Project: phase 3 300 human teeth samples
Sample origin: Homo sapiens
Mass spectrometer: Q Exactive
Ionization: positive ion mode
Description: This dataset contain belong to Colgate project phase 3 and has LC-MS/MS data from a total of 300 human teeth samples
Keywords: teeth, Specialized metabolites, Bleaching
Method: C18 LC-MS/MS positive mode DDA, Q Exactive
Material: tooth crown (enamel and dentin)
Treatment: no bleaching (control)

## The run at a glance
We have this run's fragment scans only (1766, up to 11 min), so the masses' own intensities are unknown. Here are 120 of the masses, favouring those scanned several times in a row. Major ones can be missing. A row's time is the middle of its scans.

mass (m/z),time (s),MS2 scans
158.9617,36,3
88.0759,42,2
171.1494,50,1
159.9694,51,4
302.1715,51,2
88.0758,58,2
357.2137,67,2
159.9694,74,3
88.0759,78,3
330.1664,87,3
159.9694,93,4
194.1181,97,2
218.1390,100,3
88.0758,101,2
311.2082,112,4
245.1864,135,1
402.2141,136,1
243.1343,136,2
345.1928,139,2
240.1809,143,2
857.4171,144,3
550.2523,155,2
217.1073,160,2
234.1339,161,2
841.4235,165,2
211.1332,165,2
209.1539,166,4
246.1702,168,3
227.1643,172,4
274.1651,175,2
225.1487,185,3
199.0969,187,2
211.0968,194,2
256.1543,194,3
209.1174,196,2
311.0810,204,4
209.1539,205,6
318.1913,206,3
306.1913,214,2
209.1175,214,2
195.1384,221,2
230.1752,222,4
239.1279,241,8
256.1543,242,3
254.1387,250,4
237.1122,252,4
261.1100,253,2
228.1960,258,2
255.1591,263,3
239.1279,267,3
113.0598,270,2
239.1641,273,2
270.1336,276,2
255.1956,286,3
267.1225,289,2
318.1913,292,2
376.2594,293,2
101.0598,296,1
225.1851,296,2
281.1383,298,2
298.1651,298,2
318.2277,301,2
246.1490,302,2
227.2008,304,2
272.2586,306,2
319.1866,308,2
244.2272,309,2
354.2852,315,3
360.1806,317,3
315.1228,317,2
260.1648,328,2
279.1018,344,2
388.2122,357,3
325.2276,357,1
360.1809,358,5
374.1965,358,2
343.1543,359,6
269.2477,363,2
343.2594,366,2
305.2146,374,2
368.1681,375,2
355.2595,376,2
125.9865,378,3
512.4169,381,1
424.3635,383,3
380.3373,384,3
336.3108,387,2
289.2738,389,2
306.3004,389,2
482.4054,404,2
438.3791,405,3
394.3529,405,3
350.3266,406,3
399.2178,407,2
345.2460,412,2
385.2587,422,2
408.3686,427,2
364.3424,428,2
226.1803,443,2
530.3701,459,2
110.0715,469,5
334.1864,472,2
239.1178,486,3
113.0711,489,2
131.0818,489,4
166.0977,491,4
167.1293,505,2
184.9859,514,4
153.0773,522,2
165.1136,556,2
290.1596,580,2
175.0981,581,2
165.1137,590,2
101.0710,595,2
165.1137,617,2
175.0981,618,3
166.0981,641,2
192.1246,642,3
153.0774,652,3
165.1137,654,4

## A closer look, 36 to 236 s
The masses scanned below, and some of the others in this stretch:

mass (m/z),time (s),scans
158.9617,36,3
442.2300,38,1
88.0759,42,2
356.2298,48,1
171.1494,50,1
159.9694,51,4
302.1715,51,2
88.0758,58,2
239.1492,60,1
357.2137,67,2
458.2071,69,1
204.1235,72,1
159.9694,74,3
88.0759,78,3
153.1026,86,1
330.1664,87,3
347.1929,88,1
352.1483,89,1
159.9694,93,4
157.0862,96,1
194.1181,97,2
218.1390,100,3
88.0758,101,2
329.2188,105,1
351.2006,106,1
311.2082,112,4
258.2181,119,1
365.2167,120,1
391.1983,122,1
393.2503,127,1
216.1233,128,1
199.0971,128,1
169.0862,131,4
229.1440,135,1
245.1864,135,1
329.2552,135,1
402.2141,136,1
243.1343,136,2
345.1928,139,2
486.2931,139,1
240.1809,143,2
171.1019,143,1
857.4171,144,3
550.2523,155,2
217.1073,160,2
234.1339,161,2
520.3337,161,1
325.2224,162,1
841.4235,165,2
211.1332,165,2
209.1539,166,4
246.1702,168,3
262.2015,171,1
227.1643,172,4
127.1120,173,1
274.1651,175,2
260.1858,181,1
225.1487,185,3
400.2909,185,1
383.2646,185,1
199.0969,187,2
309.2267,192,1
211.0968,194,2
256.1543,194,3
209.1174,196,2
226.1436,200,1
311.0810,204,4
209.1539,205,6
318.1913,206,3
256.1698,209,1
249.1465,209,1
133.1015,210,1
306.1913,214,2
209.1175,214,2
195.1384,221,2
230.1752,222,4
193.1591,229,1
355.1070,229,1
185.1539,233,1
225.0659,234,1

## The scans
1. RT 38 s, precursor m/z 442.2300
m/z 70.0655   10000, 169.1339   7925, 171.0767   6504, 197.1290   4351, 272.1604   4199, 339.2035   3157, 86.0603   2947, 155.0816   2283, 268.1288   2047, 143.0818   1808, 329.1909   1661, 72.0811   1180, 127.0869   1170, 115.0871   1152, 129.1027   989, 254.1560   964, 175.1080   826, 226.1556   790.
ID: Likely formula C19H31N5O7 ([M+H]+, ion C19H32N5O7+). Estimated probability 1.00. Likely class: Polypeptides.
Annotated peaks:
70.0655 C4H8N+
72.0811 C4H10N+
86.0603 C4H8NO+
115.0871 C5H11N2O+
127.0869 C6H11N2O+
129.1027 C6H13N2O+
143.0818 C6H11N2O2+
155.0816 C7H11N2O2+
169.1339 C9H17N2O+
171.0767 C7H11N2O3+
175.1080 C7H15N2O3+
197.1290 C10H17N2O2+
226.1556 C11H20N3O2+
268.1288 C12H18N3O4+
272.1604 C12H22N3O4+
339.2035 C16H27N4O4+

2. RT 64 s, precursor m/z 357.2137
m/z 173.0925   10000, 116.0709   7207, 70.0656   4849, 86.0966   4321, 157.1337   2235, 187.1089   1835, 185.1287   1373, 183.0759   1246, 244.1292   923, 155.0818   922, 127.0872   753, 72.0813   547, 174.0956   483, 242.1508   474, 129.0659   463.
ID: Likely formula C16H28N4O5 ([M+H]+, ion C16H29N4O5+). Estimated probability 0.98. Likely class: Polypeptides.
Ranked candidates for C16H28N4O5 [M+H]+:
CC(C)CC(NC(=O)C(C)N)C(=O)NCC(=O)N1CCCC1C(=O)O (in silico) 10%
not listed 90%
Annotated peaks:
70.0656 C4H8N+
72.0813 C4H10N+
86.0966 C5H12N+
116.0709 C5H10NO2+
127.0872 C6H11N2O+
129.0659 C5H9N2O2+
155.0818 C7H11N2O2+
157.1337 C8H17N2O+
173.0925 C7H13N2O3+
183.0759 C8H11N2O3+
185.1287 C9H17N2O2+
187.1089 C8H15N2O3+
242.1508 C11H20N3O3+
244.1292 C10H18N3O4+

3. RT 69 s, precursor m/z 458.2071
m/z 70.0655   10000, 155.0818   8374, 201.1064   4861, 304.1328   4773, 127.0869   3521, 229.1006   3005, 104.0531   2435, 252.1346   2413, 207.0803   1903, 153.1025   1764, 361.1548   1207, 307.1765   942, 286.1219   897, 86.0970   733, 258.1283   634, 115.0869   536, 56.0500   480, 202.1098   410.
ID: Likely formula C19H31N5O6S ([M+H]+, ion C19H32N5O6S+). Estimated probability 1.00. Likely class: Polypeptides.
Ranked candidates for C19H31N5O6S [M+H]+:
CSCCC(NC(=O)C1CCCN1C(=O)CNC(=O)C1CCCN1)C(=O)NCC(=O)O (in silico) 9%
CSCCC(NC(=O)C1CCCN1C(=O)C1CCCN1C(=O)CN)C(=O)NCC(=O)O (in silico) 4%
not listed 87%
Annotated peaks:
56.0500 C3H6N+
70.0655 C4H8N+
86.0970 C5H12N+
104.0531 C4H10NS+
115.0869 C5H11N2O+
127.0869 C6H11N2O+
153.1025 C8H13N2O+
155.0818 C7H11N2O2+
201.1064 C9H17N2OS+
252.1346 C12H18N3O3+
258.1283 C11H20N3O2S+
286.1219 C12H20N3O3S+
304.1328 C12H22N3O4S+
307.1765 C15H23N4O3+
361.1548 C14H25N4O5S+

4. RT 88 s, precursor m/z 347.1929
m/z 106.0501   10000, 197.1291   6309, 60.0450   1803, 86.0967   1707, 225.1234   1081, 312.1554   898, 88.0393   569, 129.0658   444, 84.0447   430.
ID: Likely formula C14H23N3O6 ([M+NH4]+, ion C14H27N4O6+). Estimated probability 0.98.
Ranked candidates:
Gln-Ile-Ser, CCC(C)C(NC(=O)C(N)CCC(N)=O)C(=O)NC(CO)C(=O)O as [M+H]+ 5%
Gln-Leu-Ser, CC(C)CC(NC(=O)C(N)CCC(N)=O)C(=O)NC(CO)C(=O)O as [M+H]+ 5%
CC(C)CC(NC(=O)C1CCC(=O)N1)C(=O)NC(CO)C(=O)O as [M+NH4]+ (in silico) 4%
not listed 86%
Annotated peaks:
60.0450 C2H6NO+
84.0447 C4H6NO+
86.0967 C5H12N+
88.0393 C3H6NO2+
106.0501 C3H8NO3+
129.0658 C5H9N2O2+
197.1291 C10H17N2O2+
225.1234 C11H17N2O3+
312.1554 C14H22N3O5+

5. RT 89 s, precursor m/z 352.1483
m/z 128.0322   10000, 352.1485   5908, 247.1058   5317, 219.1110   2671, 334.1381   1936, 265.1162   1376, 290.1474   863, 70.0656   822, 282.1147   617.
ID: Elutes with scan 4, and together they fit one molecule, C14H23N3O6, as [M+NH4]+ there and [M+Na]+ here. That would make the ion C14H23N3NaO6+.
Annotated peaks:
70.0656 C4H8N+
128.0322 C3H7NNaO3+
219.1110 C10H16N2NaO2+
247.1058 C11H16N2NaO3+
265.1162 C11H18N2NaO4+
290.1474 C13H21N3NaO3+
334.1381 C14H21N3NaO5+
352.1485 C14H23N3NaO6+ precursor

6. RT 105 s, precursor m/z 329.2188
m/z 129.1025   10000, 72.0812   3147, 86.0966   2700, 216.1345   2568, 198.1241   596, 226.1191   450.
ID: Likely formula C15H28N4O4 ([M+H]+, ion C15H29N4O4+). Estimated probability 0.99.
Ranked candidates for C15H28N4O4 [M+H]+:
CCC(C)C(N)C(=O)NC(CO)C(=O)N1CCCC1C(=O)NC (in silico) 11%
not listed 89%
Annotated peaks:
72.0812 C4H10N+
86.0966 C5H12N+
129.1025 C6H13N2O+
198.1241 C9H16N3O2+
216.1345 C9H18N3O3+
226.1191 C10H16N3O3+

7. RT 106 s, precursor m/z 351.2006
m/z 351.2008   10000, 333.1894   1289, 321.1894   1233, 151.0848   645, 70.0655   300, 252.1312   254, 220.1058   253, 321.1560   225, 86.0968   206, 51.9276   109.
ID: Comes out with scan 6, and the two masses fit one molecule, C15H28N4O4, as [M+H]+ there and [M+Na]+ here. The ion is then C15H28N4NaO4+.
Annotated peaks:
70.0655 C4H8N+
86.0968 C5H12N+
151.0848 C6H12N2NaO+
220.1058 C9H15N3NaO2+
252.1312 C10H19N3NaO3+
321.1894 C14H26N4NaO3+
333.1894 C15H26N4NaO3+
351.2008 C15H28N4NaO4+ precursor

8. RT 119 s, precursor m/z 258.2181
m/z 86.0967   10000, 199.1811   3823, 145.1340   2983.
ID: Likely formula C13H27N3O2 ([M+H]+, ion C13H28N3O2+). Estimated probability 0.99.
Ranked candidates for C13H27N3O2 [M+H]+:
CNC(=O)C(CC(C)C)NC(=O)C(N)CC(C)C 10%
CNC(=O)C(NC(=O)C(N)CC(C)C)C(C)(C)C 4%
not listed 86%
Annotated peaks:
86.0967 C5H12N+
145.1340 C7H17N2O+
199.1811 C11H23N2O+

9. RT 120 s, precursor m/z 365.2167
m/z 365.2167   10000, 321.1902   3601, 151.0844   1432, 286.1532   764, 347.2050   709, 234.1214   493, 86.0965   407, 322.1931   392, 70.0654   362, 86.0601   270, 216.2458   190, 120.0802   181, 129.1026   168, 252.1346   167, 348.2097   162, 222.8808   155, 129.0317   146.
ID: Likely formula C16H30N4O4 ([M+Na]+, ion C16H30N4NaO4+). Estimated probability 0.78. Likely class: Carboxylic acids and derivatives.
Annotated peaks:
70.0654 C4H8N+
86.0601 C4H8NO+
86.0965 C5H12N+
120.0802 C8H10N+
129.0317 C7H6NaO+
129.1026 C6H13N2O+
151.0844 C6H12N2NaO+
234.1214 C10H17N3NaO2+
252.1346 C12H18N3O3+
321.1902 C14H26N4NaO3+
347.2050 C16H28N4NaO3+
365.2167 C16H30N4NaO4+ precursor

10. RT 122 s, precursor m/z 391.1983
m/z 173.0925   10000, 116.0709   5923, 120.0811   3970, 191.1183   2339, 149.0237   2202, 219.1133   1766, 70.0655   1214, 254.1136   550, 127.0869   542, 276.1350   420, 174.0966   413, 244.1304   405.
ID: Likely formula C19H26N4O5 ([M+H]+, ion C19H27N4O5+). Estimated probability 1.00. Likely class: Polypeptides.
Ranked candidates for C19H26N4O5 [M+H]+:
CC(NC(=O)C(N)Cc1ccccc1)C(=O)NCC(=O)N1CCCC1C(=O)O (in silico) 22%
not listed 78%
Annotated peaks:
70.0655 C4H8N+
116.0709 C5H10NO2+
120.0811 C8H10N+
127.0869 C6H11N2O+
149.0237 C8H5O3+
173.0925 C7H13N2O3+
191.1183 C11H15N2O+
219.1133 C12H15N2O2+
244.1304 C10H18N3O4+
254.1136 C11H16N3O4+
276.1350 C14H18N3O3+

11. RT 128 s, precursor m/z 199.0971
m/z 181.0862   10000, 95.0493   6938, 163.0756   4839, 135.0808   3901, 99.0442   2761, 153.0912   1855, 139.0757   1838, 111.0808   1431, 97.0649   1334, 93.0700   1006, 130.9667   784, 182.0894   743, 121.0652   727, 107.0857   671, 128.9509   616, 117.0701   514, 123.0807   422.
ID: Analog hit: Quinic acid | O=C(O)C1(O)CC(O)C(O)C(O)C1 | [M+H-2H2O]+ | delta +42.0470 | +C3H6. Ion formula C10H15O4+. The scaffold is a hypothesis.
Annotated peaks:
95.0493 C6H7O+
135.0808 C9H11O+
139.0757 C8H11O2+
153.0912 C9H13O2+
163.0756 C10H11O2+
181.0862 C10H13O3+

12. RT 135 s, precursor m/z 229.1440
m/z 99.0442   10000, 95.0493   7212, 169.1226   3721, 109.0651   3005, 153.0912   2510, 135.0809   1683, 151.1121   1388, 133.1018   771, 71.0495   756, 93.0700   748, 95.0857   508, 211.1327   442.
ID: Likely formula C12H20O4 ([M+H]+, ion C12H21O4+). Estimated probability 0.96.
Annotated peaks:
71.0495 C4H7O+
93.0700 C7H9+
95.0493 C6H7O+
95.0857 C7H11+
99.0442 C5H7O2+
109.0651 C7H9O+
133.1018 C10H13+
135.0809 C9H11O+
151.1121 C10H15O+
153.0912 C9H13O2+
169.1226 C10H17O2+
211.1327 C12H19O3+

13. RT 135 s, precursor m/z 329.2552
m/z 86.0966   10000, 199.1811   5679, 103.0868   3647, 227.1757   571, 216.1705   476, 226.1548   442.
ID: Likely formula C16H32N4O3 ([M+H]+, ion C16H33N4O3+). Estimated probability 0.95.
Annotated peaks:
86.0966 C5H12N+
103.0868 C4H11N2O+
199.1811 C11H23N2O+
216.1705 C10H22N3O2+
226.1548 C11H20N3O2+
227.1757 C12H23N2O2+

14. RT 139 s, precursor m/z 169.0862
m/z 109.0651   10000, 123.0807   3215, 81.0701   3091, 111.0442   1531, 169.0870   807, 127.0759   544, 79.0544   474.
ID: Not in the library, but it fragments like 4-hydroxy-3-methylbenzoic acid (Cc1cc(C(=O)O)ccc1O) offset by +16.0313 = +CH4. Formula C9H12O3, [M+H]+. Treat the relationship as a lead only.
Annotated peaks:
79.0544 C6H7+
81.0701 C6H9+
109.0651 C7H9O+
111.0442 C6H7O2+
123.0807 C8H11O+
127.0759 C7H11O2+
169.0870 C9H13O3+ precursor

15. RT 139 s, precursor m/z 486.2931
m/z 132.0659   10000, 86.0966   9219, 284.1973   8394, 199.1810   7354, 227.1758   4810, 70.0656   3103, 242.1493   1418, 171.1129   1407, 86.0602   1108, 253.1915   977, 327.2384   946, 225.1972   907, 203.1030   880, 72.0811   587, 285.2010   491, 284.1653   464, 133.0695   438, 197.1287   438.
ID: Likely formula C22H39N5O7 ([M+H]+, ion C22H40N5O7+). Estimated probability 0.99.
Annotated peaks:
70.0656 C4H8N+
72.0811 C4H10N+
86.0602 C4H8NO+
86.0966 C5H12N+
132.0659 C5H10NO3+
171.1129 C8H15N2O2+
197.1287 C10H17N2O2+
199.1810 C11H23N2O+
203.1030 C8H15N2O4+
225.1972 C13H25N2O+
227.1758 C12H23N2O2+
242.1493 C11H20N3O3+
253.1915 C14H25N2O2+
284.1973 C14H26N3O3+
327.2384 C16H31N4O3+

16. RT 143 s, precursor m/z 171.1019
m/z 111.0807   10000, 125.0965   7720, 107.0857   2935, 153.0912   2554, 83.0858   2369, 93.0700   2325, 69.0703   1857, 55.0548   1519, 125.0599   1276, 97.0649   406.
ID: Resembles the [M+H]+ spectrum of 6-[(2Z)-pent-2-en-1-yl]oxan-2-one (CCC=CCC1CCCC(=O)O1, m/z 169.1223); the precursor differs by +O -CH2. That gives C9H14O3 ([M+H]+). Treat the relationship as a lead only.
Annotated peaks:
55.0548 C4H7+
69.0703 C5H9+
83.0858 C6H11+
93.0700 C7H9+
97.0649 C6H9O+
107.0857 C8H11+
111.0807 C7H11O+
125.0599 C7H9O2+
125.0965 C8H13O+
153.0912 C9H13O2+

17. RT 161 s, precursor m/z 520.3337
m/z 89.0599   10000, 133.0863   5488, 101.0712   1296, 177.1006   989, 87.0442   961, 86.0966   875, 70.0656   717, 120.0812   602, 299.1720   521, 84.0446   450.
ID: The ion is C22H50NO12+. Estimated probability 0.98.
Annotated peaks:
87.0442 C4H7O2+
89.0599 C4H9O2+
133.0863 C6H13O3+
299.1720 C12H27O8+

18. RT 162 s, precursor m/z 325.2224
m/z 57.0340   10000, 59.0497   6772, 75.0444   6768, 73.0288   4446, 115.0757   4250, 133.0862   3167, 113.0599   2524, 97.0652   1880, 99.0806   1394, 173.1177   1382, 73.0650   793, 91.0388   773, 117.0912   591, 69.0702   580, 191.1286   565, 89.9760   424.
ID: Likely formula C15H32O7 ([M+H]+, ion C15H33O7+). Estimated probability 0.94.
Ranked candidates for C15H32O7 [M+H]+:
CC(O)COCC(COCC(C)OCC(C)O)OCC(C)O 12%
CC(O)COC(C)COCC(O)COC(C)COC(C)CO 5%
not listed 83%
Annotated peaks:
57.0340 C3H5O+
59.0497 C3H7O+
69.0702 C5H9+
73.0288 C3H5O2+
73.0650 C4H9O+
75.0444 C3H7O2+
91.0388 C3H7O3+
97.0652 C6H9O+
99.0806 C6H11O+
113.0599 C6H9O2+
115.0757 C6H11O2+
117.0912 C6H13O2+
133.0862 C6H13O3+
173.1177 C9H17O3+
191.1286 C9H19O4+

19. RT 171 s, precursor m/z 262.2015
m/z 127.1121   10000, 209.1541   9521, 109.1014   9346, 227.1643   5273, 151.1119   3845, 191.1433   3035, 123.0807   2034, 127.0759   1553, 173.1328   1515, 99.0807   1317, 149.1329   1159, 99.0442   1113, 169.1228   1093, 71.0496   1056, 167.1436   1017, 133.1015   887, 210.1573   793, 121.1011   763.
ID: Likely formula C13H24O4 ([M+NH4]+, ion C13H28NO4+). Estimated probability 0.99.
Ranked candidates for C13H24O4 [M+NH4]+:
CC(=O)CCC(O)C1(C)CCC(C(C)(C)O)O1 11%
not listed 89%
Annotated peaks:
71.0496 C4H7O+
99.0442 C5H7O2+
99.0807 C6H11O+
109.1014 C8H13+
121.1011 C9H13+
123.0807 C8H11O+
127.0759 C7H11O2+
127.1121 C8H15O+
133.1015 C10H13+
149.1329 C11H17+
151.1119 C10H15O+
167.1436 C11H19O+
169.1228 C10H17O2+
173.1328 C13H17+
191.1433 C13H19O+
209.1541 C13H21O2+
227.1643 C13H23O3+

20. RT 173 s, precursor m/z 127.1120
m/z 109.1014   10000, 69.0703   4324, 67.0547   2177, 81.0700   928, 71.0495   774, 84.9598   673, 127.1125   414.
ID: The ion is C8H15O+. Estimated probability 1.00.
Annotated peaks:
67.0547 C5H7+
69.0703 C5H9+
71.0495 C4H7O+
81.0700 C6H9+
109.1014 C8H13+
127.1125 C8H15O+ precursor

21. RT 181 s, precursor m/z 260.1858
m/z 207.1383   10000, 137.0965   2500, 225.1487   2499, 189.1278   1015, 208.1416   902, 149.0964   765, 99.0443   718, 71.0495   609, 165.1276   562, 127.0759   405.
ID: Level 3: related to the [M+NH4]+ ion of a known compound, CC(C)(O)C1CC=C(CCO)C(O)C1, with +C2H2O (+42.0106 Da). That gives C13H22O4 ([M+NH4]+). The link is tentative.
Annotated peaks:
137.0965 C9H13O+
149.0964 C10H13O+
165.1276 C11H17O+
189.1278 C13H17O+
207.1383 C13H19O2+
225.1487 C13H21O3+

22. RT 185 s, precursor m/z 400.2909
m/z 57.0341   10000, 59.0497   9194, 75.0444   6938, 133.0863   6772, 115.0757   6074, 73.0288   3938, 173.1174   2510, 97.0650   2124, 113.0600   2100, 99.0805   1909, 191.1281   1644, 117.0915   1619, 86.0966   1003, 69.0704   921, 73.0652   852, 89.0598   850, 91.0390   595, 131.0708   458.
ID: Likely formula C18H38O8 ([M+NH4]+, ion C18H42NO8+). Estimated probability 0.97. Likely class: Organooxygen compounds.
Annotated peaks:
57.0341 C3H5O+
59.0497 C3H7O+
69.0704 C5H9+
73.0288 C3H5O2+
73.0652 C4H9O+
75.0444 C3H7O2+
89.0598 C4H9O2+
91.0390 C3H7O3+
97.0650 C6H9O+
99.0805 C6H11O+
113.0600 C6H9O2+
115.0757 C6H11O2+
117.0915 C6H13O2+
131.0708 C6H11O3+
133.0863 C6H13O3+
173.1174 C9H17O3+
191.1281 C9H19O4+

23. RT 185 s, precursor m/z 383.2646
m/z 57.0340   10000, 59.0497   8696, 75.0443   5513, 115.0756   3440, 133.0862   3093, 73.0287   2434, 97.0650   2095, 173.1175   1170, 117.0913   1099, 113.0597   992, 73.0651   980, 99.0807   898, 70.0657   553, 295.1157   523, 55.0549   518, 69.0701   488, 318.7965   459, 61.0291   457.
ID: Elutes with scan 22, and the two masses fit one molecule, C18H38O8, as [M+NH4]+ there and [M+H]+ here. So this ion is probably C18H39O8+.
Annotated peaks:
55.0549 C4H7+
57.0340 C3H5O+
59.0497 C3H7O+
61.0291 C2H5O2+
69.0701 C5H9+
73.0287 C3H5O2+
73.0651 C4H9O+
75.0443 C3H7O2+
97.0650 C6H9O+
99.0807 C6H11O+
113.0597 C6H9O2+
115.0756 C6H11O2+
117.0913 C6H13O2+
133.0862 C6H13O3+
173.1175 C9H17O3+

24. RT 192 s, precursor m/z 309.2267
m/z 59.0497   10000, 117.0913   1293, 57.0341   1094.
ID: Likely formula C15H32O6 ([M+H]+, ion C15H33O6+). Estimated probability 0.99. Likely class: Organooxygen compounds.
Ranked candidates for C15H32O6 [M+H]+:
PPG (5), CC(O)COC(C)COC(C)COC(C)COC(C)CO 28%
CC(O)COCC(C)OC(C)COCC(C)OC(C)CO 8%
CC(O)COC(C)COCC(C)OCC(C)OCC(C)O 4%
OCCCOCCCOCCCOCCCOCCCO 3%
not listed 57%
Annotated peaks:
57.0341 C3H5O+
59.0497 C3H7O+
117.0913 C6H13O2+

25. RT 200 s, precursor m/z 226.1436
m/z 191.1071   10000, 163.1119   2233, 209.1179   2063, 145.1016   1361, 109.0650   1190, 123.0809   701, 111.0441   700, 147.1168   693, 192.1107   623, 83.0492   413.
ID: The ion is C12H20NO3+. Estimated probability 1.00.
Annotated peaks:
83.0492 C5H7O+
109.0650 C7H9O+
111.0441 C6H7O2+
123.0809 C8H11O+
145.1016 C11H13+
147.1168 C11H15+
163.1119 C11H15O+
191.1071 C12H15O2+
209.1179 C12H17O3+

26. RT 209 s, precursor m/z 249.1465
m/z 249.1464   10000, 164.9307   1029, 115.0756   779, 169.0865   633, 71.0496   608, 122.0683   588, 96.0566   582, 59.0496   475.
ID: Likely formula C13H22O3 ([M+Na]+, ion C13H22NaO3+). Another ion of the same compound would help confirm this. Estimated probability 0.71.
Annotated peaks:
59.0496 C3H7O+
71.0496 C4H7O+
115.0756 C6H11O2+
169.0865 C9H13O3+
249.1464 C13H22NaO3+ precursor

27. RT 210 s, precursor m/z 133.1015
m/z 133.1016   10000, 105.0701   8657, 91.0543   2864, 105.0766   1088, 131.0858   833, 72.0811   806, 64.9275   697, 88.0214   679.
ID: The ion is C10H13+. Estimated probability 1.00.
Annotated peaks:
91.0543 C7H7+
105.0701 C8H9+
133.1016 C10H13+ precursor

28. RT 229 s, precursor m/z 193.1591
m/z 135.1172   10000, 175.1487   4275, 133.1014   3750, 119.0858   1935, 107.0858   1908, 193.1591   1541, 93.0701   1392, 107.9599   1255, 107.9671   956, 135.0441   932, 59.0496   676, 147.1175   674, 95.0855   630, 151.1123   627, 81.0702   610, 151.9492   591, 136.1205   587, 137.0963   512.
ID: The ion is C13H21O+. Estimated probability 1.00.
Annotated peaks:
59.0496 C3H7O+
81.0702 C6H9+
93.0701 C7H9+
95.0855 C7H11+
107.0858 C8H11+
119.0858 C9H11+
133.1014 C10H13+
135.1172 C10H15+
137.0963 C9H13O+
147.1175 C11H15+
151.1123 C10H15O+
175.1487 C13H19+
193.1591 C13H21O+ precursor

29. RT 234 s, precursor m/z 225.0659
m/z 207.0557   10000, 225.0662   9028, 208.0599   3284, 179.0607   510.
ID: [M+H]+ of C13H8N2O2: phenazine-1-carboxylic acid, O=C(O)c1cccc2nc3ccccc3nc12. Estimated probability 0.95. Likely class: Diazanaphthalenes.
Ranked candidates for C13H8N2O2 [M+H]+:
phenazine-1-carboxylic acid, O=C(O)c1cccc2nc3ccccc3nc12 95%
not listed 5%
Annotated peaks:
179.0607 C12H7N2+
207.0557 C13H7N2O+
225.0662 C13H9N2O2+ precursor

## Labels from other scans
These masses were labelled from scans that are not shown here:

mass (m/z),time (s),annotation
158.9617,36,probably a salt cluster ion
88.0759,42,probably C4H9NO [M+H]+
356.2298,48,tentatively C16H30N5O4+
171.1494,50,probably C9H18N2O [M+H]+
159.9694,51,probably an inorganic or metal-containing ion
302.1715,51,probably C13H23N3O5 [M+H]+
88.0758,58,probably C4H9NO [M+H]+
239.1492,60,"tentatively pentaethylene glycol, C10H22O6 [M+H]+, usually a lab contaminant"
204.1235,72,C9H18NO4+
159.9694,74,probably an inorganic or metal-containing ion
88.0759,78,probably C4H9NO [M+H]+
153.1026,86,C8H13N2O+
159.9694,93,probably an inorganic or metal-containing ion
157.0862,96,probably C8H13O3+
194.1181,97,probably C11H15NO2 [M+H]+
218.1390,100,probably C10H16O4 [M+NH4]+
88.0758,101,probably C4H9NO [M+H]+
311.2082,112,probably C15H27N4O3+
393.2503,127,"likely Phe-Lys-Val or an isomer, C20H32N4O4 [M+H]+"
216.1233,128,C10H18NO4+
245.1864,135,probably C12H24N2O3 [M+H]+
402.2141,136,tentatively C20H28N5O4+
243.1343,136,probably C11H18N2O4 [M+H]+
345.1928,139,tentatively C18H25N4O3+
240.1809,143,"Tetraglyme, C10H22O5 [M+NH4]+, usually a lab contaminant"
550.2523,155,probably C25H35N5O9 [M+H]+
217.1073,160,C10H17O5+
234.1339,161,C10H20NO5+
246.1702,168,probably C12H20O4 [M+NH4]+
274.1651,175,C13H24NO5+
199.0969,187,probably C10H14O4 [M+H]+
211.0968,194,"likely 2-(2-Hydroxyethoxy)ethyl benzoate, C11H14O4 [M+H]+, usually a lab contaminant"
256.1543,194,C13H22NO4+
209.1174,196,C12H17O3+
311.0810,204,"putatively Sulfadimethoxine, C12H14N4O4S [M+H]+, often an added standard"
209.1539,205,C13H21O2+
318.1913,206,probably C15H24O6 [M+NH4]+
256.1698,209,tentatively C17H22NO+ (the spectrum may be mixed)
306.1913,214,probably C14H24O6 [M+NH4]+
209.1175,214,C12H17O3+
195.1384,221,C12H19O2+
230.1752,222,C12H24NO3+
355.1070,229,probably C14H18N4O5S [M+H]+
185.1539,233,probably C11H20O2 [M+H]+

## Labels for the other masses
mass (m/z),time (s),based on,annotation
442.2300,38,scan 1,probably C19H31N5O7 [M+H]+
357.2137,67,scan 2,probably C16H28N4O5 [M+H]+
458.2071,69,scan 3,probably C19H31N5O6S [M+H]+
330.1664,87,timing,probably [M+H]+ of the molecule that gives 347.1929 (C14H23N3O6)
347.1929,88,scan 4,probably C14H23N3O6 [M+NH4]+
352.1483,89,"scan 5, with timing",probably [M+Na]+ of the molecule that gives 347.1929 (C14H23N3O6)
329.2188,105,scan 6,probably C15H28N4O4 [M+H]+
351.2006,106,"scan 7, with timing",probably [M+Na]+ of the molecule that gives 329.2188 (C15H28N4O4)
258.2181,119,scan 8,probably C13H27N3O2 [M+H]+
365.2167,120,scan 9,probably C16H30N4O4 [M+Na]+
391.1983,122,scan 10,probably C19H26N4O5 [M+H]+
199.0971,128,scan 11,C10H15O4+
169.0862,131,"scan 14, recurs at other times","probably C9H12O3 [M+H]+ (perhaps background, or a peak's tail)"
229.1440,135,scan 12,probably C12H20O4 [M+H]+
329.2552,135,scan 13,probably C16H32N4O3 [M+H]+
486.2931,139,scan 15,probably C22H39N5O7 [M+H]+
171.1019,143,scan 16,probably C9H14O3 [M+H]+
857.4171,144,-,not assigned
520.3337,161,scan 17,C22H50NO12+
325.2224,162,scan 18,probably C15H32O7 [M+H]+
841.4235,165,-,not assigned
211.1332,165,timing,probably [M+H-H2O]+ of the molecule that gives 246.1702 (C12H20O4)
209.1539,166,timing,probably [M+H-2H2O]+ of the molecule that gives 262.2015 (C13H24O4)
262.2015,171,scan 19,probably C13H24O4 [M+NH4]+
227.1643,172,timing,probably [M+H-H2O]+ of the molecule that gives 262.2015 (C13H24O4)
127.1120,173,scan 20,C8H15O+
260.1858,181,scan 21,probably C13H22O4 [M+NH4]+
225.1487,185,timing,probably [M+H-H2O]+ of the molecule that gives 260.1858 (C13H22O4)
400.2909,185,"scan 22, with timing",probably [M+NH4]+ of the molecule that gives 383.2646 (C18H38O8)
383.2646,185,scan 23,probably C18H38O8 [M+H]+
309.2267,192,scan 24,probably C15H32O6 [M+H]+
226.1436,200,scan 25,C12H20NO3+
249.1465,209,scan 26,probably C13H22O3 [M+Na]+
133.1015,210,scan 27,C10H13+
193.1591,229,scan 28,C13H21O+
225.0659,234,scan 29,"phenazine-1-carboxylic acid, C13H8N2O2 [M+H]+"

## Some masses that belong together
- At 88 s, 3 masses probably come from one molecule, C14H23N3O6: 347.1929 [M+NH4]+, 330.1664 [M+H]+ and 352.1483 [M+Na]+.
- At 105 s, 2 masses probably come from one molecule, C15H28N4O4: 329.2188 [M+H]+ and 351.2006 [M+Na]+.
- At 168 s, 2 masses probably come from one molecule, C12H20O4: 246.1702 [M+NH4]+ and 211.1332 [M+H-H2O]+.
- At 171 s, 3 masses probably come from one molecule, C13H24O4: 262.2015 [M+NH4]+, 227.1643 [M+H-H2O]+ and 209.1539 [M+H-2H2O]+.
- At 181 s, 2 masses probably come from one molecule, C13H22O4: 260.1858 [M+NH4]+ and 225.1487 [M+H-H2O]+.
- At 185 s, 2 masses probably come from one molecule, C18H38O8: 383.2646 [M+H]+ and 400.2909 [M+NH4]+.